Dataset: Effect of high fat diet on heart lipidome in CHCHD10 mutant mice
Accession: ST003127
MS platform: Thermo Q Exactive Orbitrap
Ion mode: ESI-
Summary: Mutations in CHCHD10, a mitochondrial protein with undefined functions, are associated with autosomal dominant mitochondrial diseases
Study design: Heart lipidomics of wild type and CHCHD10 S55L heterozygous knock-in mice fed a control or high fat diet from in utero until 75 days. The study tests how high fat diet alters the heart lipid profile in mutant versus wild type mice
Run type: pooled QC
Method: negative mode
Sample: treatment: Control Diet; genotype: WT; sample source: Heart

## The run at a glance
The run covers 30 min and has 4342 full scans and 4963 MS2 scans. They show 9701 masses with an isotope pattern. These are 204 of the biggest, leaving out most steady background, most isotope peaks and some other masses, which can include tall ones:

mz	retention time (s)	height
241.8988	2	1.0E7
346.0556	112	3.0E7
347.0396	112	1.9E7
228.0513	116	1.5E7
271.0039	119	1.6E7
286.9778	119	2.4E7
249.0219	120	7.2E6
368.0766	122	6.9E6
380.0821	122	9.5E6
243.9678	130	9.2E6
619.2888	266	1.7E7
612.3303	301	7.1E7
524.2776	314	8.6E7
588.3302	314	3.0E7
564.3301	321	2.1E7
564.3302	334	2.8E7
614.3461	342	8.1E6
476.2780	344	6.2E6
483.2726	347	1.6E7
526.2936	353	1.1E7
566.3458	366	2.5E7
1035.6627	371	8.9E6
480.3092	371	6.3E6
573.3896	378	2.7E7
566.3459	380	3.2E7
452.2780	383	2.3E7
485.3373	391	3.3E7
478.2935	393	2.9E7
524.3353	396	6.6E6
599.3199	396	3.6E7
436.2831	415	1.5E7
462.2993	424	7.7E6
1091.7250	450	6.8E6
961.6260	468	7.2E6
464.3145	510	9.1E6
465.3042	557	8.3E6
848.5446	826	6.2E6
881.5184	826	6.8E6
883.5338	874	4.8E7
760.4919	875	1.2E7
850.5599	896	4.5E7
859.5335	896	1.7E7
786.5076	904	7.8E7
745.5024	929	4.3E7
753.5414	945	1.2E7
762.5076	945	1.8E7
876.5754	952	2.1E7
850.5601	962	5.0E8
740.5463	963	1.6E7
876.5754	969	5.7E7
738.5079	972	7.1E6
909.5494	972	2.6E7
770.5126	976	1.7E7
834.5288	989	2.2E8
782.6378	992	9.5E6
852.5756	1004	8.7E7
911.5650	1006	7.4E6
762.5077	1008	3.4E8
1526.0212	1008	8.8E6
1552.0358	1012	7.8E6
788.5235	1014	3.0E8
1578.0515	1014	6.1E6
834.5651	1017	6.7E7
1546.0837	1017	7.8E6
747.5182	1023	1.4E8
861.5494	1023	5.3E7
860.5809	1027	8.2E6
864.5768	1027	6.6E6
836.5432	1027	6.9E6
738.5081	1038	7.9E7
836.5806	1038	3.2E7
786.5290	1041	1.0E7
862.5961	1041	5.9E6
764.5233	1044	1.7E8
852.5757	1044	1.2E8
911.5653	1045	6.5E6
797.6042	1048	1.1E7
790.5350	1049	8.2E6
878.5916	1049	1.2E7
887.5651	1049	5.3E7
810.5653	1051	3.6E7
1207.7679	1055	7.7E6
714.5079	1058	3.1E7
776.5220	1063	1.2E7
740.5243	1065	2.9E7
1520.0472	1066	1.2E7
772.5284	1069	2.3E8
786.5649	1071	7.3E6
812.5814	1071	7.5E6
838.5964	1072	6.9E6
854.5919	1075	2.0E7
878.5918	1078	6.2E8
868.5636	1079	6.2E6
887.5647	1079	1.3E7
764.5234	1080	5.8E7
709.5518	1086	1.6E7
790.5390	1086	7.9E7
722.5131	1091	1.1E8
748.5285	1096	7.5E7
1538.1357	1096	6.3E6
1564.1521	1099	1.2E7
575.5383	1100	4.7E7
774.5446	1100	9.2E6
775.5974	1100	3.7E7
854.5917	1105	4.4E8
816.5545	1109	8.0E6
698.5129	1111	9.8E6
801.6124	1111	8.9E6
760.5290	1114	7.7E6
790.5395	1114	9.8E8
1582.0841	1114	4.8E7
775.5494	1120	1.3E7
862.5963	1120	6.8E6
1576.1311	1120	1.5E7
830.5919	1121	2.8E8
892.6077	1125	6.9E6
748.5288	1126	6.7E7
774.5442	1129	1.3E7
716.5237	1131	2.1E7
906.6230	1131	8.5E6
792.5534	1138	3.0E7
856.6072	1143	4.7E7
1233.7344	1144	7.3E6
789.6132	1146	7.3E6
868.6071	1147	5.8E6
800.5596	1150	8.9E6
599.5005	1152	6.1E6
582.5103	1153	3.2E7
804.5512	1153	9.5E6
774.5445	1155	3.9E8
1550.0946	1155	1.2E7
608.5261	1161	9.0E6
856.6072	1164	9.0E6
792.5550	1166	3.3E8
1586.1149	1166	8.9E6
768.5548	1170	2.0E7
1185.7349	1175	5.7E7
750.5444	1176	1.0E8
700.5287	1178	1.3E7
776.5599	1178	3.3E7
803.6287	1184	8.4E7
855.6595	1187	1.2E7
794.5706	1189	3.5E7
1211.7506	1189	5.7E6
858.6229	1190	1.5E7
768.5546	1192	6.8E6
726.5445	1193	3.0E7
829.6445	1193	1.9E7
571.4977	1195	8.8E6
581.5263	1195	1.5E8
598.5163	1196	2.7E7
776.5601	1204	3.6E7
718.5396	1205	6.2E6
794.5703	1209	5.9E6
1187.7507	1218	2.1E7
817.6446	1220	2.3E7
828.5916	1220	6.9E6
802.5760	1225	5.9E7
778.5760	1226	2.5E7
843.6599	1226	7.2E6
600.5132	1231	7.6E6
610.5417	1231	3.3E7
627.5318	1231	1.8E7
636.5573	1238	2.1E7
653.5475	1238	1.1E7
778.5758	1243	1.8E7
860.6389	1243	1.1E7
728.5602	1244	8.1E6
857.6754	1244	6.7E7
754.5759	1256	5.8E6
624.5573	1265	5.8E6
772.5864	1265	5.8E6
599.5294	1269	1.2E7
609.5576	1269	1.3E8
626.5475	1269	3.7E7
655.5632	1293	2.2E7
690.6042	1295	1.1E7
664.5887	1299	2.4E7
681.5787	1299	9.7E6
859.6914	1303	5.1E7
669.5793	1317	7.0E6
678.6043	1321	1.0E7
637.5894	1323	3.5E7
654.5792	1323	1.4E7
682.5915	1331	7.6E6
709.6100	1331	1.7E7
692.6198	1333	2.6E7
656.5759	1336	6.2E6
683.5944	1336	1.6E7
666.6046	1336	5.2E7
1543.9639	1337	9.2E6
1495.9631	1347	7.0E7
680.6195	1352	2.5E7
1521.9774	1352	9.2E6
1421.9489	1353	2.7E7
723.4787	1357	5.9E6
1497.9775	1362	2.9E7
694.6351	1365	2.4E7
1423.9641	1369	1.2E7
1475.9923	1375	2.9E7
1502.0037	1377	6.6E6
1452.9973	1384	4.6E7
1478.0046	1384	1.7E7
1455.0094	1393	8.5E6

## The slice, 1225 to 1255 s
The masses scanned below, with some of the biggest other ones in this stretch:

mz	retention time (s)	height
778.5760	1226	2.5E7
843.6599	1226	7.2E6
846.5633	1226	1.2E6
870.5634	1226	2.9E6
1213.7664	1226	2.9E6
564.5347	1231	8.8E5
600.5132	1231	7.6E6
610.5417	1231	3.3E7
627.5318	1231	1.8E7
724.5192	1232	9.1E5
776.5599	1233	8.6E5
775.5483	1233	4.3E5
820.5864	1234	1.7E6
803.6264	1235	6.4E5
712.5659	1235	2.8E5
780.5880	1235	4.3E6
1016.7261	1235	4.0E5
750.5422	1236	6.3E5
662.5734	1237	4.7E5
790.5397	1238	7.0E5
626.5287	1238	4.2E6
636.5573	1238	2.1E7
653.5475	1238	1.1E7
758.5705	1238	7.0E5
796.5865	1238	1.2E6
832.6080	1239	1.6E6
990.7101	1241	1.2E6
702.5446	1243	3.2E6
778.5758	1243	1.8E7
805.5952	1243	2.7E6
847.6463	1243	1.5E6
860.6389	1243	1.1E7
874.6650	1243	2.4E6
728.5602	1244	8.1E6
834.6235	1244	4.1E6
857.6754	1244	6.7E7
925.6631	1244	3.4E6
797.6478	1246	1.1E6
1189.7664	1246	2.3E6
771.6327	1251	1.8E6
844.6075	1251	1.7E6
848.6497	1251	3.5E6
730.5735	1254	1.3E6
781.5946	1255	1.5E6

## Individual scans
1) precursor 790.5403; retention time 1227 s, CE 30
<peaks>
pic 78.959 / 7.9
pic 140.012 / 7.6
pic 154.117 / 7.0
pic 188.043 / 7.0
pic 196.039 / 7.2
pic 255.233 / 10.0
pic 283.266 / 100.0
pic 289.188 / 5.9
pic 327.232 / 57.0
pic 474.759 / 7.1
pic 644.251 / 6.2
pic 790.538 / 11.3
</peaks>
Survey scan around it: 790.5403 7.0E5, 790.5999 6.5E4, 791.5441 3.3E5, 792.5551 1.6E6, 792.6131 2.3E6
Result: Composition C45H77NO8P-; not identified further.

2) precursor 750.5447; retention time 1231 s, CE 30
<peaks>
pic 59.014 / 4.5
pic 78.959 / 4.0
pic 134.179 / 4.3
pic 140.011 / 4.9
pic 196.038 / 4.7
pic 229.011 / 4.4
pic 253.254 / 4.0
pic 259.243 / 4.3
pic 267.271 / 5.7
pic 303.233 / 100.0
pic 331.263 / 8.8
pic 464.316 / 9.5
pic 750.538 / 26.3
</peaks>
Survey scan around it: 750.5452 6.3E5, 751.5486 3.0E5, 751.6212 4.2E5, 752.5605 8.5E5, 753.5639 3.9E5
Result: Ion C43H77NO7P-, likely [M-H]- of C43H78NO7P; structure open. Likely class: Glycerophospholipids.
Annotated peaks: 59.014 = C2H3O2- | 140.011 = C2H7NO4P- | 196.038 = C5H11NO5P- | 259.243 = C19H31- | 303.233 = C20H31O2- | 464.316 = C23H47NO6P- | 750.538 = C43H77NO7P- (precursor)

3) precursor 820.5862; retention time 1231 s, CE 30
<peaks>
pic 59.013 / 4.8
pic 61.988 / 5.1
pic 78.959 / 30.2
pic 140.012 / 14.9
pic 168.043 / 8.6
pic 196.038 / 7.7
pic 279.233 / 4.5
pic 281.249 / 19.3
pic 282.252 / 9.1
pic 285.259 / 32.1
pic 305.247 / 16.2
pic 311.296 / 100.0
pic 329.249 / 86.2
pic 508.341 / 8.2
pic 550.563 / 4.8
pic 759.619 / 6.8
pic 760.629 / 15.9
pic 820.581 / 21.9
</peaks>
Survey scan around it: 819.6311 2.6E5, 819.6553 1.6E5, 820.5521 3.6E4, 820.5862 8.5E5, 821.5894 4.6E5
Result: The fragments point to phosphatidylethanolamine: PE 20:0_22:5, C47H84NO8P, [M-H]-.
Annotated peaks: 59.013 = C2H3O2- | 78.959 = O3P- | 140.012 = C2H7NO4P- | 168.043 = C4H11NO4P- | 196.038 = C5H11NO5P- | 279.233 = C18H31O2- | 281.249 = C18H33O2- | 285.259 = C21H33- | 311.296 = C20H39O2- | 329.249 = C22H33O2- | 508.341 = C25H51NO7P- | 820.581 = C47H83NO8P- (precursor)

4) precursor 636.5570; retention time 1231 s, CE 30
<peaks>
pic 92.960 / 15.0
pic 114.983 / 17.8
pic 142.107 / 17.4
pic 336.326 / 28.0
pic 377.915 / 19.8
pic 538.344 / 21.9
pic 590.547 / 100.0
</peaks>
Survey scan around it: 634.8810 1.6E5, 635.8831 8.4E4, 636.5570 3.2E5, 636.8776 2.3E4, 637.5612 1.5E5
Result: Best ion formula, uncertain: C39H74NO5-.

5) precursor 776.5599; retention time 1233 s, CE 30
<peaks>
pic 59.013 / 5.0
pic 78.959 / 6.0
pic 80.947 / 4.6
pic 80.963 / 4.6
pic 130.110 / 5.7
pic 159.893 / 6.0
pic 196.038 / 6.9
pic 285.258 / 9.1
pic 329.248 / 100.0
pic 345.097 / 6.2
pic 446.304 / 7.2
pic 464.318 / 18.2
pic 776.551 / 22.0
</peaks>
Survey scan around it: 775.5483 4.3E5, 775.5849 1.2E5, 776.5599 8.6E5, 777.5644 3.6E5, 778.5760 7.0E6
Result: Ion C45H79NO7P-, likely [M-H]- of C45H80NO7P; structure open. Likely class: Glycerophospholipids.
Annotated peaks: 59.013 = C2H3O2- | 78.959 = O3P- | 196.038 = C5H11NO5P- | 285.258 = C21H33- | 329.248 = C22H33O2- | 446.304 = C23H45NO5P- | 776.551 = C45H79NO7P- (precursor)

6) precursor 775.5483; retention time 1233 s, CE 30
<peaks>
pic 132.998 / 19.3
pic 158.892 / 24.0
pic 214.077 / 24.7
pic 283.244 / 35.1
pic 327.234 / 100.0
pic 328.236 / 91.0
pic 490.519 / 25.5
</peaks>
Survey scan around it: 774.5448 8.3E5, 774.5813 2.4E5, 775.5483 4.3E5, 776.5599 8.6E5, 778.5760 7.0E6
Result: Composition C45H77NO7P-; not identified further. What was isolated is the M+1 isotope of that ion.

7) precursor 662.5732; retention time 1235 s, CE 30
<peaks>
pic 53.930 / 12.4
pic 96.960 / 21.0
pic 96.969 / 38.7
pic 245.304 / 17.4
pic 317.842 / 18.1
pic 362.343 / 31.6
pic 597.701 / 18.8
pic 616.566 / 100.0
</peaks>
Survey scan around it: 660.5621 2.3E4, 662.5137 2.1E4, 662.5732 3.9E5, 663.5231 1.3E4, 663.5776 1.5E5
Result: Best ion formula, uncertain: C41H76NO5-.
Annotated peaks: 362.343 = C24H44NO- | 616.566 = C40H74NO3-

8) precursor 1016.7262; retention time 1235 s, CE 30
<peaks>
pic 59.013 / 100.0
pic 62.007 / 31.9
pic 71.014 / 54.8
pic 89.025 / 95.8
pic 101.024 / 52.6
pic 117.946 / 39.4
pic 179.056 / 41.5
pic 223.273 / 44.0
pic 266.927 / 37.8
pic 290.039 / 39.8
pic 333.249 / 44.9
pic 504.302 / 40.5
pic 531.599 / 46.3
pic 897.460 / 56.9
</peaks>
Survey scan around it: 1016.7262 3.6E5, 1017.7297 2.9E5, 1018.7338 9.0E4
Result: Tentatively the lipid Hex2Cer 42:2;O2 (C54H101NO13, [M+HCOO]-). A better scan would help confirm this.
Annotated peaks: 59.013 = C2H3O2- | 71.014 = C3H3O2- | 89.025 = C3H5O3- | 101.024 = C4H5O3- | 179.056 = C6H11O6- | 504.302 = C21H46NO12-

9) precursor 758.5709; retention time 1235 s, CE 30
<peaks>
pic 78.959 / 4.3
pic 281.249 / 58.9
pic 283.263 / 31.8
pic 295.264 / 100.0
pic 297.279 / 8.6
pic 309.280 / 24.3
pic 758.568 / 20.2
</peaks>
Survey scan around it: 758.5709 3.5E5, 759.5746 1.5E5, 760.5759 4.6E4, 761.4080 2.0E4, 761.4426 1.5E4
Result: Composition C42H81NO8P-; not identified further. Likely class: Glycerophospholipids.
Annotated peaks: 78.959 = O3P- | 281.249 = C18H33O2- | 283.263 = C18H35O2- | 295.264 = C19H35O2- | 297.279 = C19H37O2- | 309.280 = C20H37O2- | 758.568 = C42H81NO8P- (precursor)

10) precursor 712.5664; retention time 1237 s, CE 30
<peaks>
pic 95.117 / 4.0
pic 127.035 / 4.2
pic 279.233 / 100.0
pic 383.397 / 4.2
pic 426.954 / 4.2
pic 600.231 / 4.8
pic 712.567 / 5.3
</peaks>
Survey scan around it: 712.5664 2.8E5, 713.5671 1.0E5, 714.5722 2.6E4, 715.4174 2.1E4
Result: Candidate ion formulas, none certain: C48H74NO3-, score 0.44.

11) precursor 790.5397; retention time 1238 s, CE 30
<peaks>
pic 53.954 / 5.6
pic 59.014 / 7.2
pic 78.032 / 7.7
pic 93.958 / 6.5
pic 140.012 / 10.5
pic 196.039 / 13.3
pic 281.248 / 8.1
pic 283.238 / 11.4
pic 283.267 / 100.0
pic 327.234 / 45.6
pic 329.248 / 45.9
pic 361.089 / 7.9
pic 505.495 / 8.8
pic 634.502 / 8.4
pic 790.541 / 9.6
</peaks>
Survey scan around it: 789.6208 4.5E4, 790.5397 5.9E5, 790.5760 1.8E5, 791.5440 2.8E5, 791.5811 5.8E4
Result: PE 18:1_22:5, C45H78NO8P, [M-H]-; phosphatidylethanolamine by its class-specific fragments. Chain lengths come from the fragments; sn-positions and double-bond positions are open.
Annotated peaks: 59.014 = C2H3O2- | 140.012 = C2H7NO4P- | 196.039 = C5H11NO5P- | 281.248 = C18H33O2- | 329.248 = C22H33O2- | 790.541 = C45H77NO8P- (precursor)

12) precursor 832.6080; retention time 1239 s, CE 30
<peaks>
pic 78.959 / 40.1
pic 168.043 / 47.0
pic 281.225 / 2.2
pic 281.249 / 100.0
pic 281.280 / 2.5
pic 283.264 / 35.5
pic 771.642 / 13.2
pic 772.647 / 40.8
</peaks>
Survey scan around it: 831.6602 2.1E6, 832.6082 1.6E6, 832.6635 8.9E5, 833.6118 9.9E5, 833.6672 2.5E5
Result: Tentatively the lipid PC 36:1 (C44H86NO8P, [M+HCOO]-).
Annotated peaks: 78.959 = O3P- | 168.043 = C4H11NO4P- | 281.249 = C18H33O2- | 283.264 = C18H35O2-

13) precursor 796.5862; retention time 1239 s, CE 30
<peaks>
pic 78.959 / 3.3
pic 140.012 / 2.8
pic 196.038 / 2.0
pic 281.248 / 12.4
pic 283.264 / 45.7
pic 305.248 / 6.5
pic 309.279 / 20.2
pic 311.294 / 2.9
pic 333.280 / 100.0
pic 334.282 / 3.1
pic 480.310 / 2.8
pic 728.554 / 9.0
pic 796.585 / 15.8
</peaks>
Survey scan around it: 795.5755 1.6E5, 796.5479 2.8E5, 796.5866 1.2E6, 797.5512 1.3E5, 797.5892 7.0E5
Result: PE 18:0_22:3, C45H84NO8P, [M-H]-; phosphatidylethanolamine by its class-specific fragments.
Annotated peaks: 281.248 = C18H33O2- | 283.264 = C18H35O2- | 305.248 = C20H33O2- | 309.279 = C20H37O2- | 333.280 = C22H37O2- | 796.585 = C45H83NO8P- (precursor)

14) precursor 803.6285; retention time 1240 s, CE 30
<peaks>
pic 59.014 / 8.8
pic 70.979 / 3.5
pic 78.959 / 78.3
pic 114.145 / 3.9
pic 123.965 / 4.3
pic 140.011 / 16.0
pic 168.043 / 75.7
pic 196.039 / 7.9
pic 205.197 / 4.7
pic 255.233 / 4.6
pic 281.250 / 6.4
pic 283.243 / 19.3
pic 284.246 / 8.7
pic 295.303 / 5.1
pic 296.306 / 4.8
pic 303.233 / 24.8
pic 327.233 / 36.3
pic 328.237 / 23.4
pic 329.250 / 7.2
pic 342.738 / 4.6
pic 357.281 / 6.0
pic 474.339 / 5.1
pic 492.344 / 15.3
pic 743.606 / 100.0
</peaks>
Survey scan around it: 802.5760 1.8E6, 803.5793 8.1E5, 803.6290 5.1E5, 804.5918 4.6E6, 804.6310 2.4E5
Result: Ion C44H88N2O8P-, likely [M+HCOO]- of C43H87N2O6P; structure open. The spectrum may be mixed.
Annotated peaks: 59.014 = C2H3O2- | 78.959 = O3P- | 140.011 = C2H7NO4P- | 168.043 = C4H11NO4P- | 196.039 = C5H11NO5P- | 255.233 = C16H31O2- | 283.243 = C21H31- | 303.233 = C20H31O2- | 327.233 = C22H31O2- | 357.281 = C24H37O2- | 743.606 = C42H84N2O6P-

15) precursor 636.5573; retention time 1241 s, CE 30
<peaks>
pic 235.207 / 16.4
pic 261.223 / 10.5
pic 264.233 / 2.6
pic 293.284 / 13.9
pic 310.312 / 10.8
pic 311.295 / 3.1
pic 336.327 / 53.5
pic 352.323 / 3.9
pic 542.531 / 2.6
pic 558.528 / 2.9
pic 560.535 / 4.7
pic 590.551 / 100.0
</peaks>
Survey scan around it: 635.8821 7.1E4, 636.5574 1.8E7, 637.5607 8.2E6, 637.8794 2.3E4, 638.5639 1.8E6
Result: Composition C39H74NO5-; not identified further. Likely class: Fatty Acyls.
Annotated peaks: 235.207 = C16H27O- | 261.223 = C18H29O- | 310.312 = C20H40NO- | 336.327 = C22H42NO- | 590.551 = C38H72NO3-

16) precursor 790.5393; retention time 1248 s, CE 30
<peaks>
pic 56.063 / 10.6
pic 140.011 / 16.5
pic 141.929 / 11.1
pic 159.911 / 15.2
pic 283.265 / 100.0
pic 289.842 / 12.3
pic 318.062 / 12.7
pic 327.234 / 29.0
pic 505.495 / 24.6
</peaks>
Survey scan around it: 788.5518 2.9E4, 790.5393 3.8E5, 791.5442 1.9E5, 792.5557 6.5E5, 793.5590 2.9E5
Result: Lipid: PE 18:0_22:6 (C45H78NO8P, [M-H]-). Chain lengths come from the fragments; sn-positions and double-bond positions are open.
Annotated peaks: 140.011 = C2H7NO4P- | 327.234 = C22H31O2-

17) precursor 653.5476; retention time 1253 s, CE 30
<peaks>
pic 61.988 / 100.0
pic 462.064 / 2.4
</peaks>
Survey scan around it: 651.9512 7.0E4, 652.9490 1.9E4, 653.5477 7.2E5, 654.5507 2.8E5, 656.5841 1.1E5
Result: This mass peaks at the same time as that of scan 4, and the two masses fit one molecule, C38H73NO3, as [M+HCOO]- there and [M+NO3]- here. Without that clue: Candidate ion formulas, none certain: C38H73N2O6-, score 0.62.

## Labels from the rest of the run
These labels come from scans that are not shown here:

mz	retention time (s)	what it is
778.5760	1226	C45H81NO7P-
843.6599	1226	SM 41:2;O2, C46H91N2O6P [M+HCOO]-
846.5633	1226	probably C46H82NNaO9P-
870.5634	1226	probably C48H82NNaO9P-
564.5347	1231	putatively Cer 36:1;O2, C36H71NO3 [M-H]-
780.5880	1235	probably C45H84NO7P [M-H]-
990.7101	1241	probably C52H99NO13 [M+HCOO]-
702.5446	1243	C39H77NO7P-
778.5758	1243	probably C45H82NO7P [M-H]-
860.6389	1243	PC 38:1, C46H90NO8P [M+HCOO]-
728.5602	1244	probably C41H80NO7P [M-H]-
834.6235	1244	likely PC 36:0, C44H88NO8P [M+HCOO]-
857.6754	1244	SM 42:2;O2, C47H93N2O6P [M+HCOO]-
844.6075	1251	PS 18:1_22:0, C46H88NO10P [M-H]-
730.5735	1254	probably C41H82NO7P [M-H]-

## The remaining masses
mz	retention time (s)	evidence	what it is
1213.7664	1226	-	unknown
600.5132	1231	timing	probably [M+Cl]- of the molecule that gives 564.5347 (putatively Cer 36:1;O2)
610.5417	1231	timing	probably [M+HCOO]- of the molecule that gives 564.5347 (putatively Cer 36:1;O2)
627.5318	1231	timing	probably [M+NO3]- of the molecule that gives 564.5347 (putatively Cer 36:1;O2)
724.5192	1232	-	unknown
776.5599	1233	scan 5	probably C45H80NO7P [M-H]-
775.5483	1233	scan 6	perhaps an isotope peak of C45H77NO7P-
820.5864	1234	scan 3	PE 20:0_22:5, C47H84NO8P [M-H]-
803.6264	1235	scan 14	probably C43H87N2O6P [M+HCOO]- (the spectrum may be mixed)
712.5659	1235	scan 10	unknown
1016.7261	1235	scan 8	tentatively Hex2Cer 42:2;O2, C54H101NO13 [M+HCOO]-
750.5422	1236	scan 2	probably C43H78NO7P [M-H]-
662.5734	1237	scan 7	tentatively C41H76NO5-
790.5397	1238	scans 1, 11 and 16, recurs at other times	PE 18:1_22:5, C45H78NO8P [M-H]- (perhaps background, or a peak's tail)
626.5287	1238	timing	probably [M+Cl]- of the molecule that gives 636.5573 (tentatively C38H73NO3)
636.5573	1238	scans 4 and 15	tentatively C39H74NO5-, which with 626.5287 and 653.5475 fits [M+HCOO]- of C38H73NO3
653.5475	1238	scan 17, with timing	probably [M+NO3]- of the molecule that gives 636.5573 (tentatively C38H73NO3)
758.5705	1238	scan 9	C42H81NO8P-
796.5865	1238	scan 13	PE 18:0_22:3, C45H84NO8P [M-H]-
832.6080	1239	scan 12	tentatively PC 36:1, C44H86NO8P [M+HCOO]-
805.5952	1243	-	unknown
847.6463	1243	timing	probably [M+Cl]- of the molecule that gives 857.6754 (SM 42:2;O2)
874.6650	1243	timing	probably [M+NO3]- of the molecule that gives 857.6754 (SM 42:2;O2)
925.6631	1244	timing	probably [M+HCOO+HCOONa]- of the molecule that gives 857.6754 (SM 42:2;O2)
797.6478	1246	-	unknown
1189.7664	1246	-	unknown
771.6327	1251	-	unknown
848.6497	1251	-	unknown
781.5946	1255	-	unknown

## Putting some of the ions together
- At 1231 s, 4 masses probably come from one molecule, putatively Cer 36:1;O2 (C36H71NO3): 564.5347 [M-H]-, 610.5417 [M+HCOO]-, 600.5132 [M+Cl]- and 627.5318 [M+NO3]-.
- At 1238 s, 3 masses probably come from one molecule, C38H73NO3: 636.5573 [M+HCOO]-, 626.5287 [M+Cl]- and 653.5475 [M+NO3]-.
- At 1244 s, 4 masses probably come from one molecule, SM 42:2;O2 (C47H93N2O6P): 857.6754 [M+HCOO]-, 847.6463 [M+Cl]-, 874.6650 [M+NO3]- and 925.6631 [M+HCOO+HCOONa]-.